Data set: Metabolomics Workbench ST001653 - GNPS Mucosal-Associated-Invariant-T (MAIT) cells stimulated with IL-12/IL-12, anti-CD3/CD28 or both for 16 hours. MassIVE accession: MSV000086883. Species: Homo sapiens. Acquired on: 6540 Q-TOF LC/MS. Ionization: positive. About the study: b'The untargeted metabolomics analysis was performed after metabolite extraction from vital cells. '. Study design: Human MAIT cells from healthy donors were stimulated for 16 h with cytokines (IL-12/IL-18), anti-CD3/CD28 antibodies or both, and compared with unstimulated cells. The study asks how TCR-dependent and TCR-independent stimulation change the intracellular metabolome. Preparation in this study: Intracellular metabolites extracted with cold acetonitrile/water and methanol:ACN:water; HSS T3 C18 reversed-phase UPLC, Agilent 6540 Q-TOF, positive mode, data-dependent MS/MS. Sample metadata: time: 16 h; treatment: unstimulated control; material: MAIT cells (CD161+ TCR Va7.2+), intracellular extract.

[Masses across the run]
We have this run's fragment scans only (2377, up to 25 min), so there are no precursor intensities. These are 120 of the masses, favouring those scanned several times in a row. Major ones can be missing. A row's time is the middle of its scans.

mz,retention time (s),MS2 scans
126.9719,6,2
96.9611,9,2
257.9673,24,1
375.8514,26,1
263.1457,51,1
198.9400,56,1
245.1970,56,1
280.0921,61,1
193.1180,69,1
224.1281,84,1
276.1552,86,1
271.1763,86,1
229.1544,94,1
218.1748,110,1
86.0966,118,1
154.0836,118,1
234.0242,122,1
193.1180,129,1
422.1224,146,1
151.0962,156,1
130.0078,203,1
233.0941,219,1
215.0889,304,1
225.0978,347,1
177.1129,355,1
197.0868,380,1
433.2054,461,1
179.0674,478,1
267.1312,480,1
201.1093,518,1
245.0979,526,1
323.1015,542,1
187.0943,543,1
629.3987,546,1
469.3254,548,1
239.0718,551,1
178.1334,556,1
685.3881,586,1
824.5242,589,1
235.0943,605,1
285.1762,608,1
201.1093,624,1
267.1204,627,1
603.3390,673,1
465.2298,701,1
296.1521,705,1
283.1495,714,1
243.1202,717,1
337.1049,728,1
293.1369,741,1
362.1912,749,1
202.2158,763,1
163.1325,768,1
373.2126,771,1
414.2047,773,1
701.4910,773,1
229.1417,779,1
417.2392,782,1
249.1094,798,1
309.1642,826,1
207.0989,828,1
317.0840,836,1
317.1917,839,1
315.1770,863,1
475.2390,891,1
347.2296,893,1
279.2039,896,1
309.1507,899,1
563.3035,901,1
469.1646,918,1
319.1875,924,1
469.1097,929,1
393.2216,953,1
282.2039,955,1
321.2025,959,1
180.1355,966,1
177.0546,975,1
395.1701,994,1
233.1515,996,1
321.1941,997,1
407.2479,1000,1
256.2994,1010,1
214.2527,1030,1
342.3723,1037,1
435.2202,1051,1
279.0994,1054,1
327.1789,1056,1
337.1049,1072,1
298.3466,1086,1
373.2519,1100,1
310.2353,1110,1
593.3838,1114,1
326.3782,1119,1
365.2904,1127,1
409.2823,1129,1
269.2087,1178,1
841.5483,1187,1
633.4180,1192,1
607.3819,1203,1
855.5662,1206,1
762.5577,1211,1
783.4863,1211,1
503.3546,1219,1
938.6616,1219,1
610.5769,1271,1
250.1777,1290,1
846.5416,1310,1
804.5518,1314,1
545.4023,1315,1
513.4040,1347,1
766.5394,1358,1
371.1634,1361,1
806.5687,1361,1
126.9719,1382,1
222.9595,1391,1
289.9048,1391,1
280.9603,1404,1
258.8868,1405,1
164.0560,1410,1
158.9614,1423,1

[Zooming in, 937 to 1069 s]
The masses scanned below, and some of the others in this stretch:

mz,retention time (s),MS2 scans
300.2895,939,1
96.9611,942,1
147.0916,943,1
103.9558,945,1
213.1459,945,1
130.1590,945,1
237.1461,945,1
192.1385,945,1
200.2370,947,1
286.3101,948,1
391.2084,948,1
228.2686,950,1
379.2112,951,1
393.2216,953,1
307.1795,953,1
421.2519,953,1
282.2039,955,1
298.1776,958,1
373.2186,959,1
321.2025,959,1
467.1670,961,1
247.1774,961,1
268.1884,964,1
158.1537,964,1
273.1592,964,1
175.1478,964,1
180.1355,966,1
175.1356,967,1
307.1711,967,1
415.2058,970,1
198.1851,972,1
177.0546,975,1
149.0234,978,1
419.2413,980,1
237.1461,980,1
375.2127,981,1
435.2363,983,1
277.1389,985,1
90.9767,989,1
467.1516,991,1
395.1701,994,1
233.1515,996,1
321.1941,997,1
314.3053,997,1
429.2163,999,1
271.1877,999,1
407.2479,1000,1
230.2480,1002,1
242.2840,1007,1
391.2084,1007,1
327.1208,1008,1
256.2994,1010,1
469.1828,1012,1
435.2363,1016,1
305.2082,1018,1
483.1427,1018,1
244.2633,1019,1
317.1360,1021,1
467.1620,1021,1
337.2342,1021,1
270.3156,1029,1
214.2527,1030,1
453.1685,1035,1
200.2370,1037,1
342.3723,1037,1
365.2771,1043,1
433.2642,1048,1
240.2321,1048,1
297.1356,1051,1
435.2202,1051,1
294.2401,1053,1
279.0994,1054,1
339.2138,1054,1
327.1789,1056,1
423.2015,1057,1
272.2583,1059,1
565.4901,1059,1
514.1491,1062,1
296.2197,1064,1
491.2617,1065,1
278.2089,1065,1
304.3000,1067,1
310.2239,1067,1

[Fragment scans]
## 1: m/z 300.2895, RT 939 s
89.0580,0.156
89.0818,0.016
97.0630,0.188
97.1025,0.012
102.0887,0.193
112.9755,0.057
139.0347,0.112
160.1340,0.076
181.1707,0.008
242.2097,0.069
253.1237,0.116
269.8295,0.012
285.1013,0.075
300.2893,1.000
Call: Ion C18H38NO2+, likely [M+H]+ of C18H37NO2; structure open.

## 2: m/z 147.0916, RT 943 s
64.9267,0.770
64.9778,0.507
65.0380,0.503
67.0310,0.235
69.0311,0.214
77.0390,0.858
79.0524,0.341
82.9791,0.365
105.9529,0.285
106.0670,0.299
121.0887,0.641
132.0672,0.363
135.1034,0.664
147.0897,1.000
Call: Small ions: 77.0390 C6H5+, 65.0380 C5H5+.

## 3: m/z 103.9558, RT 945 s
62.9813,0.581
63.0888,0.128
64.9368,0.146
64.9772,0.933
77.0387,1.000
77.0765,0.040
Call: Likely inorganic or metal-containing ion. (p = 0.80)

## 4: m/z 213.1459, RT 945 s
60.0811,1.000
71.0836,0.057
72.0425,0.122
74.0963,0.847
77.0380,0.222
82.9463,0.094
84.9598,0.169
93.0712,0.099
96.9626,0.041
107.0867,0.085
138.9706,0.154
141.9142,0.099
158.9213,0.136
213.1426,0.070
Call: Small ions: 74.0963 C4H12N+, 60.0811 C3H10N+.

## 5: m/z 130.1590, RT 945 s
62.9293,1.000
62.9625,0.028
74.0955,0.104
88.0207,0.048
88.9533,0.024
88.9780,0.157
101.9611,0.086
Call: Best ion formula, uncertain: C8H20N+. Some main peaks are unassigned, so the spectrum may be mixed.

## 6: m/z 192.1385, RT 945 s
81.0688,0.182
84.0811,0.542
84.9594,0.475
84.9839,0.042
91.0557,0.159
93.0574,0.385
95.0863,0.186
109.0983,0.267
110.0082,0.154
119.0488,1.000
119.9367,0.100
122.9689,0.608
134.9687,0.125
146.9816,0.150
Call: Ion C12H18NO+, likely [M+H]+ of C12H17NO; structure open.

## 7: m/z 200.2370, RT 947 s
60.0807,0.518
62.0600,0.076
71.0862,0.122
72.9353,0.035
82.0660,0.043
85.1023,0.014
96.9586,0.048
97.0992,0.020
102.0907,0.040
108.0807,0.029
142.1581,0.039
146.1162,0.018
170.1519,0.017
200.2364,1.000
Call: Ion C13H30N+, likely [M]+ of C13H30N; structure open. (p = 0.95). Class: Organonitrogen compounds.
Peaks: 200.2364 = C13H30N+ (precursor); 142.1581 = C9H20N+ (loss of C4H10); 71.0862 = C5H11+; 60.0807 = C3H10N+
Ranked candidates for C13H30N [M]+: decyltrimethylammonium ion, CCCCCCCCCC[N+](C)(C)C (46%); something else (54%)

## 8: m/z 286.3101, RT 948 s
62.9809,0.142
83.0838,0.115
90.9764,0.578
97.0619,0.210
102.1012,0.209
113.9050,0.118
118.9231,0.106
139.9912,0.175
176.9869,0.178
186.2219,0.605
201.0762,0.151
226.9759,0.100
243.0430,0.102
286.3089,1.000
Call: Best ion formula, uncertain: C18H40NO+. Some main peaks are unassigned, so the spectrum may be mixed.

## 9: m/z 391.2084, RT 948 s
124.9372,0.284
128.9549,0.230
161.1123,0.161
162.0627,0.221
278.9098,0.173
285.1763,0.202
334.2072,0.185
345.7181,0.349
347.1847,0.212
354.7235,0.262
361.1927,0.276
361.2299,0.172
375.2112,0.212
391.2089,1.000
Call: Best ion formula, uncertain: C20H32NaO6+. Some main peaks are unassigned, so the spectrum may be mixed.

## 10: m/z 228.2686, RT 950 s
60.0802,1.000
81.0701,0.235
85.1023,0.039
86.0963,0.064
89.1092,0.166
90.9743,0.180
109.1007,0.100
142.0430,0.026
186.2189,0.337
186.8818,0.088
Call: Ion formula C15H34N+; adduct and structure open. (p = 0.98). Class: Organonitrogen compounds.
Peaks: 86.0963 = C5H12N+; 60.0802 = C3H10N+

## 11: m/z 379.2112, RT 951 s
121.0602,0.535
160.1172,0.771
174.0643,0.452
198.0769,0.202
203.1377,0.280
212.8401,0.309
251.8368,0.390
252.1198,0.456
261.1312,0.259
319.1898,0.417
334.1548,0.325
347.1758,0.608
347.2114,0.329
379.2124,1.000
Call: Losses from the precursor: C2H7N to 334.1548, C2H4O2 to 319.1898.

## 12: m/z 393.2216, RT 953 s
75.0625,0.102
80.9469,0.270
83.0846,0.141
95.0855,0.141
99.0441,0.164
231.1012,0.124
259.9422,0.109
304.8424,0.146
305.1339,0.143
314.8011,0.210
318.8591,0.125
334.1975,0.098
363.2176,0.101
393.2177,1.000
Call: Small ions: 99.0441 C5H7O2+, 95.0855 C7H11+, 83.0846 C6H11+.

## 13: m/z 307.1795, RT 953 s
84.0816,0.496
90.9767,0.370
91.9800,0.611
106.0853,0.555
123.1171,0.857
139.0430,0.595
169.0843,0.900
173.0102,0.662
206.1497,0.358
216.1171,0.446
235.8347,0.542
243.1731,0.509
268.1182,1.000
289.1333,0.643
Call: Losses from the precursor: C3H9NO2 to 216.1171. Small ions: 123.1171 C9H15+, 106.0853 C4H12NO2+, 84.0816 C5H10N+. Possible markers: 84.0816 (lysine or pipecolate immonium).

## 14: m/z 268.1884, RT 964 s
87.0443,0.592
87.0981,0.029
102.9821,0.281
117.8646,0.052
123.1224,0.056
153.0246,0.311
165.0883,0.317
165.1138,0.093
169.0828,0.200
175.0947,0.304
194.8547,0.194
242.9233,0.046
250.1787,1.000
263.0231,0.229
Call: Losses from the precursor: H2O to 250.1787. Small ions: 87.0443 C4H7O2+.

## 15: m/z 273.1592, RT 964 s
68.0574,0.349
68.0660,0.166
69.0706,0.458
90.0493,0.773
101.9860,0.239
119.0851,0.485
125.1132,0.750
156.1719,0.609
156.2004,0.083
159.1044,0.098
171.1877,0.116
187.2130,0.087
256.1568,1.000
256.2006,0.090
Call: Small ions: 119.0851 C9H11+, 69.0706 C5H9+.

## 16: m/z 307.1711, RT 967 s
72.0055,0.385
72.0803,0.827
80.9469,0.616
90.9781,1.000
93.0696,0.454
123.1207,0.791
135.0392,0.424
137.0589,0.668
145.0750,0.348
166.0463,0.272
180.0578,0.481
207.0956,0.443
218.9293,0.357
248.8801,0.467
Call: Small ions: 93.0696 C7H9+, 72.0803 C4H10N+.

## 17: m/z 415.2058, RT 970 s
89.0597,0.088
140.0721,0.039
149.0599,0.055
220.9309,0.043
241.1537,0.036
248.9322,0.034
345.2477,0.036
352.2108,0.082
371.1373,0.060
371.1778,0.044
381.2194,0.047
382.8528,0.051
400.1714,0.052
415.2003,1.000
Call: Losses from the precursor: H2S to 381.2194. Small ions: 89.0597 C4H9O2+. Possible markers: 89.0597 (polyethylene glycol unit).

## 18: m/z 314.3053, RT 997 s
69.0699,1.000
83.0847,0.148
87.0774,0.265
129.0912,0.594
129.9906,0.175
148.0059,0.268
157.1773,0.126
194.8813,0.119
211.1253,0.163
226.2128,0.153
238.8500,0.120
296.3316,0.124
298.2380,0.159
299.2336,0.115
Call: Ion formula C19H40NO2+; adduct and structure open.

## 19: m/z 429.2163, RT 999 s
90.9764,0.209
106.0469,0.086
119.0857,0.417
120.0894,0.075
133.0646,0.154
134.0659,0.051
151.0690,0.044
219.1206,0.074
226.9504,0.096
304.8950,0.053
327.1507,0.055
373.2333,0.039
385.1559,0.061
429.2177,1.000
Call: Small ions: 119.0857 C9H11+.

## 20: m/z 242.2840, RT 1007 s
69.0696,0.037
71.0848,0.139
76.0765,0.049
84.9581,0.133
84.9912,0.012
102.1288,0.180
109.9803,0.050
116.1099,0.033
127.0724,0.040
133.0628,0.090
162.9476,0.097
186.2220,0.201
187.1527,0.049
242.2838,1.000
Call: Ion formula C16H36N+; adduct and structure open.

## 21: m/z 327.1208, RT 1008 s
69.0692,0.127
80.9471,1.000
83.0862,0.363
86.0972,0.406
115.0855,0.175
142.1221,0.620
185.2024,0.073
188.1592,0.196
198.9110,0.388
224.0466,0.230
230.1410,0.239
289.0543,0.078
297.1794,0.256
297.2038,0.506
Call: Small ions: 86.0972 C5H12N+, 83.0862 C6H11+, 69.0692 C5H9+. Possible markers: 86.0972 (leucine or isoleucine immonium).

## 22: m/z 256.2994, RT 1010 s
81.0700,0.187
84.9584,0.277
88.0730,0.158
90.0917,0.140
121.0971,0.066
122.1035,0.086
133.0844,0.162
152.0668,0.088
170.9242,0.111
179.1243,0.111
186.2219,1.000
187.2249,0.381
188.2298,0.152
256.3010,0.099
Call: Best ion formula, uncertain: C17H38N+. Some main peaks are unassigned, so the spectrum may be mixed.

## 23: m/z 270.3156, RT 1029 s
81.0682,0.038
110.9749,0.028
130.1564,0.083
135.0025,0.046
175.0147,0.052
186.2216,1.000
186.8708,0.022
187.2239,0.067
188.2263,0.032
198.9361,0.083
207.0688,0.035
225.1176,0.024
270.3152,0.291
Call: Ion formula C18H40N+; adduct and structure open. (p = 0.97). Class: Organonitrogen compounds.
Peaks: 270.3152 = C18H40N+ (precursor); 186.2216 = C12H28N+ (loss of C6H12)

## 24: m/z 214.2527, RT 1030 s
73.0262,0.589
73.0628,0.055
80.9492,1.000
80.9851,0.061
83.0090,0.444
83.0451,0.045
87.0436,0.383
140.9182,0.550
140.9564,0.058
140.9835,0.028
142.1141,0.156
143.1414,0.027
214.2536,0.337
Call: Best ion formula, uncertain: C14H32N+. Some main peaks are unassigned, so the spectrum may be mixed.

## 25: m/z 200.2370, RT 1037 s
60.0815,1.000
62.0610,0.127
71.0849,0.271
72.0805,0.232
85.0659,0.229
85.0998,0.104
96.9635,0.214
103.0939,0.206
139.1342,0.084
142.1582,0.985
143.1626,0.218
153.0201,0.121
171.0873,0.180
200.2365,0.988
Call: Ion formula C13H30N+; adduct and structure open. (p = 0.98). Class: Organonitrogen compounds.
Peaks: 200.2365 = C13H30N+ (precursor); 142.1582 = C9H20N+ (loss of C4H10); 72.0805 = C4H10N+; 71.0849 = C5H11+; 60.0815 = C3H10N+

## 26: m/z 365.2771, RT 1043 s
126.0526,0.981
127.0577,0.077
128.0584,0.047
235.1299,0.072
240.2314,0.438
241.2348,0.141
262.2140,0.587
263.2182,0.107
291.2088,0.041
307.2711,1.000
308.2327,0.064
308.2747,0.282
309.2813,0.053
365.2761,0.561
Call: [M+Na]+ of C19H38N2O3: Lauramidopropyl betaine, CCCCCCCCCCCC(=O)NCCC[N+](C)(C)CC(=O)[O-], or an isomer much like it. (p = 0.93). Class: Carboxylic acids and derivatives.
Peaks: 365.2761 = C19H38N2NaO3+ (precursor); 307.2711 = C17H36N2NaO+ (loss of C2H2O2); 262.2140 = C15H29NNaO+; 240.2314 = C15H30NO+; 235.1299 = C12H20NaO3+; 126.0526 = C4H9NNaO2+

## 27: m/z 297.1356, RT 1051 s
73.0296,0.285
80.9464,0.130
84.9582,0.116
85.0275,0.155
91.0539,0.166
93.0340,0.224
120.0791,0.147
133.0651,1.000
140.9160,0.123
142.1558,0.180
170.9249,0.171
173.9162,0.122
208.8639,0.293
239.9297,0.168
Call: Small ions: 93.0340 C6H5O+, 91.0539 C7H7+, 85.0275 C4H5O2+. Possible markers: 91.0539 (benzyl or tropylium).

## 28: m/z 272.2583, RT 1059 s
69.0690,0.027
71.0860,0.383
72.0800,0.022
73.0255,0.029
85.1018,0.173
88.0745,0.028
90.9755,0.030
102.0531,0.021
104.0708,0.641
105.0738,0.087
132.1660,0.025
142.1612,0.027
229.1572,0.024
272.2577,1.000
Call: Ion formula C16H34NO2+; adduct and structure open. (p = 1.00).
Peaks: 272.2577 = C16H34NO2+ (precursor); 104.0708 = C4H10NO2+; 85.1018 = C6H13+; 71.0860 = C5H11+; 69.0690 = C5H9+

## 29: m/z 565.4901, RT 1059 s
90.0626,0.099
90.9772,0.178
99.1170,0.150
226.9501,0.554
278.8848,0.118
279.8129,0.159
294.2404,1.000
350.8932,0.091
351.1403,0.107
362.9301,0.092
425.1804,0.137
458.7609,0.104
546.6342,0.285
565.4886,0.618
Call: Ion formula C32H66N2NaO4+; adduct and structure open. This ion alone may not settle the call.

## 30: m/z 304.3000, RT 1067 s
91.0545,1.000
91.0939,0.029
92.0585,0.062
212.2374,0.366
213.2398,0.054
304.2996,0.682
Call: [M]+ of C21H38N: Benzododecinium, CCCCCCCCCCCC[N+](C)(C)Cc1ccccc1, or an isomer much like it. (p = 0.93). Class: Benzene and substituted derivatives.
Peaks: 304.2996 = C21H38N+ (precursor); 212.2374 = C14H30N+ (loss of C7H8); 91.0545 = C7H7+

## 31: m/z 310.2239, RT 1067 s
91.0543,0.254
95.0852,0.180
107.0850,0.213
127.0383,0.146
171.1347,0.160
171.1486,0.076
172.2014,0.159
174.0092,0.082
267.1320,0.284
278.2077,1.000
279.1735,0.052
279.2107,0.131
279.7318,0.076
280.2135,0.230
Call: Losses from the precursor: CH2O to 280.2135. Small ions: 107.0850 C8H11+, 95.0852 C7H11+, 91.0543 C7H7+. Possible markers: 91.0543 (benzyl or tropylium). Candidate ion formulas, none certain: C14H32NO6+ 0.11.

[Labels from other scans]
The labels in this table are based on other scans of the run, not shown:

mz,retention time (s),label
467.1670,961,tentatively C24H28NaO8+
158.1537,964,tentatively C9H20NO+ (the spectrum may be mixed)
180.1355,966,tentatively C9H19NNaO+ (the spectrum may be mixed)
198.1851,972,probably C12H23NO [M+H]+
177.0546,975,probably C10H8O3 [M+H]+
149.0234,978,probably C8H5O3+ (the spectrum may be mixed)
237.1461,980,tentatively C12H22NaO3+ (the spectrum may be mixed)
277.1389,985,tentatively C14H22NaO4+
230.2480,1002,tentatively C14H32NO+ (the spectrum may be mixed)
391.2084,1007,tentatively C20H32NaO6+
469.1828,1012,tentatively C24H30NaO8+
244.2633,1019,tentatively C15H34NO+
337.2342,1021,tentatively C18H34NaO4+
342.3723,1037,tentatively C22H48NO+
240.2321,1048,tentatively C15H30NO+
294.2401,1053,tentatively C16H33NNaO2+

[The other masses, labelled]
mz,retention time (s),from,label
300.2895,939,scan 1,probably C18H37NO2 [M+H]+
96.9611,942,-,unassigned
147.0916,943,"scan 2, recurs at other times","unassigned (perhaps background, or a peak's tail)"
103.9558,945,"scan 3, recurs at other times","probably an inorganic or metal-containing ion (perhaps background, or a peak's tail)"
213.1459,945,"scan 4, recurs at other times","unassigned (perhaps background, or a peak's tail)"
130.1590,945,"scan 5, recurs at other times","tentatively C8H20N+ (the spectrum may be mixed) (perhaps background, or a peak's tail)"
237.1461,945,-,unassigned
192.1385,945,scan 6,probably C12H17NO [M+H]+
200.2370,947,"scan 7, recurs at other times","probably C13H30N [M]+ (perhaps background, or a peak's tail)"
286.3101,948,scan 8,tentatively C18H40NO+ (the spectrum may be mixed)
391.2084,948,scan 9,tentatively C20H32NaO6+ (the spectrum may be mixed)
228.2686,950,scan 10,C15H34N+
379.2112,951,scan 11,unassigned
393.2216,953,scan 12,unassigned
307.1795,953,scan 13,unassigned
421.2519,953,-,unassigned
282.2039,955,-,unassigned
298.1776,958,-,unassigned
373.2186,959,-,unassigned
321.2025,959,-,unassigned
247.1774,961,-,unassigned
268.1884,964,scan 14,unassigned
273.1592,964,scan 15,unassigned
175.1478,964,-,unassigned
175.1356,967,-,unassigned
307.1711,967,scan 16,unassigned
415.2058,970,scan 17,unassigned
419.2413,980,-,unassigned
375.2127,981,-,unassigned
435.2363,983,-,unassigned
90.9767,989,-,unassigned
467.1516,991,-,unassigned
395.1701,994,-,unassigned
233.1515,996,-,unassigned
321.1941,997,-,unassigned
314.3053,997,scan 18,probably C19H40NO2+
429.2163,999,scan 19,unassigned
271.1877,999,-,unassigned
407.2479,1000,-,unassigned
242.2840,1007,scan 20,probably C16H36N+
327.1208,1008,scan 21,unassigned
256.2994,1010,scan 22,tentatively C17H38N+ (the spectrum may be mixed)
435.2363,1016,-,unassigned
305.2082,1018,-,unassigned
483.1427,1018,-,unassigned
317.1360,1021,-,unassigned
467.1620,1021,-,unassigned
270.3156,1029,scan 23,C18H40N+
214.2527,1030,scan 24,tentatively C14H32N+ (the spectrum may be mixed)
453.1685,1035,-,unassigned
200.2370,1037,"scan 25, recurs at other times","C13H30N+ (perhaps background, or a peak's tail)"
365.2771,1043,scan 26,"Lauramidopropyl betaine or an isomer, C19H38N2O3 [M+Na]+, usually a lab contaminant"
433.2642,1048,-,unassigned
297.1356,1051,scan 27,unassigned
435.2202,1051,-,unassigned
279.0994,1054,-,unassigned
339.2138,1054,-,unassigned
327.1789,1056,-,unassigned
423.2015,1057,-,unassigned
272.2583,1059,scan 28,C16H34NO2+
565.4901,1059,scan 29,probably C32H66N2NaO4+
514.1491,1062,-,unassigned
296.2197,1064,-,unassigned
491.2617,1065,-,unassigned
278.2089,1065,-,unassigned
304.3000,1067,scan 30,"Benzododecinium or an isomer, C21H38N [M]+, usually a lab contaminant"
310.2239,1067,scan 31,unassigned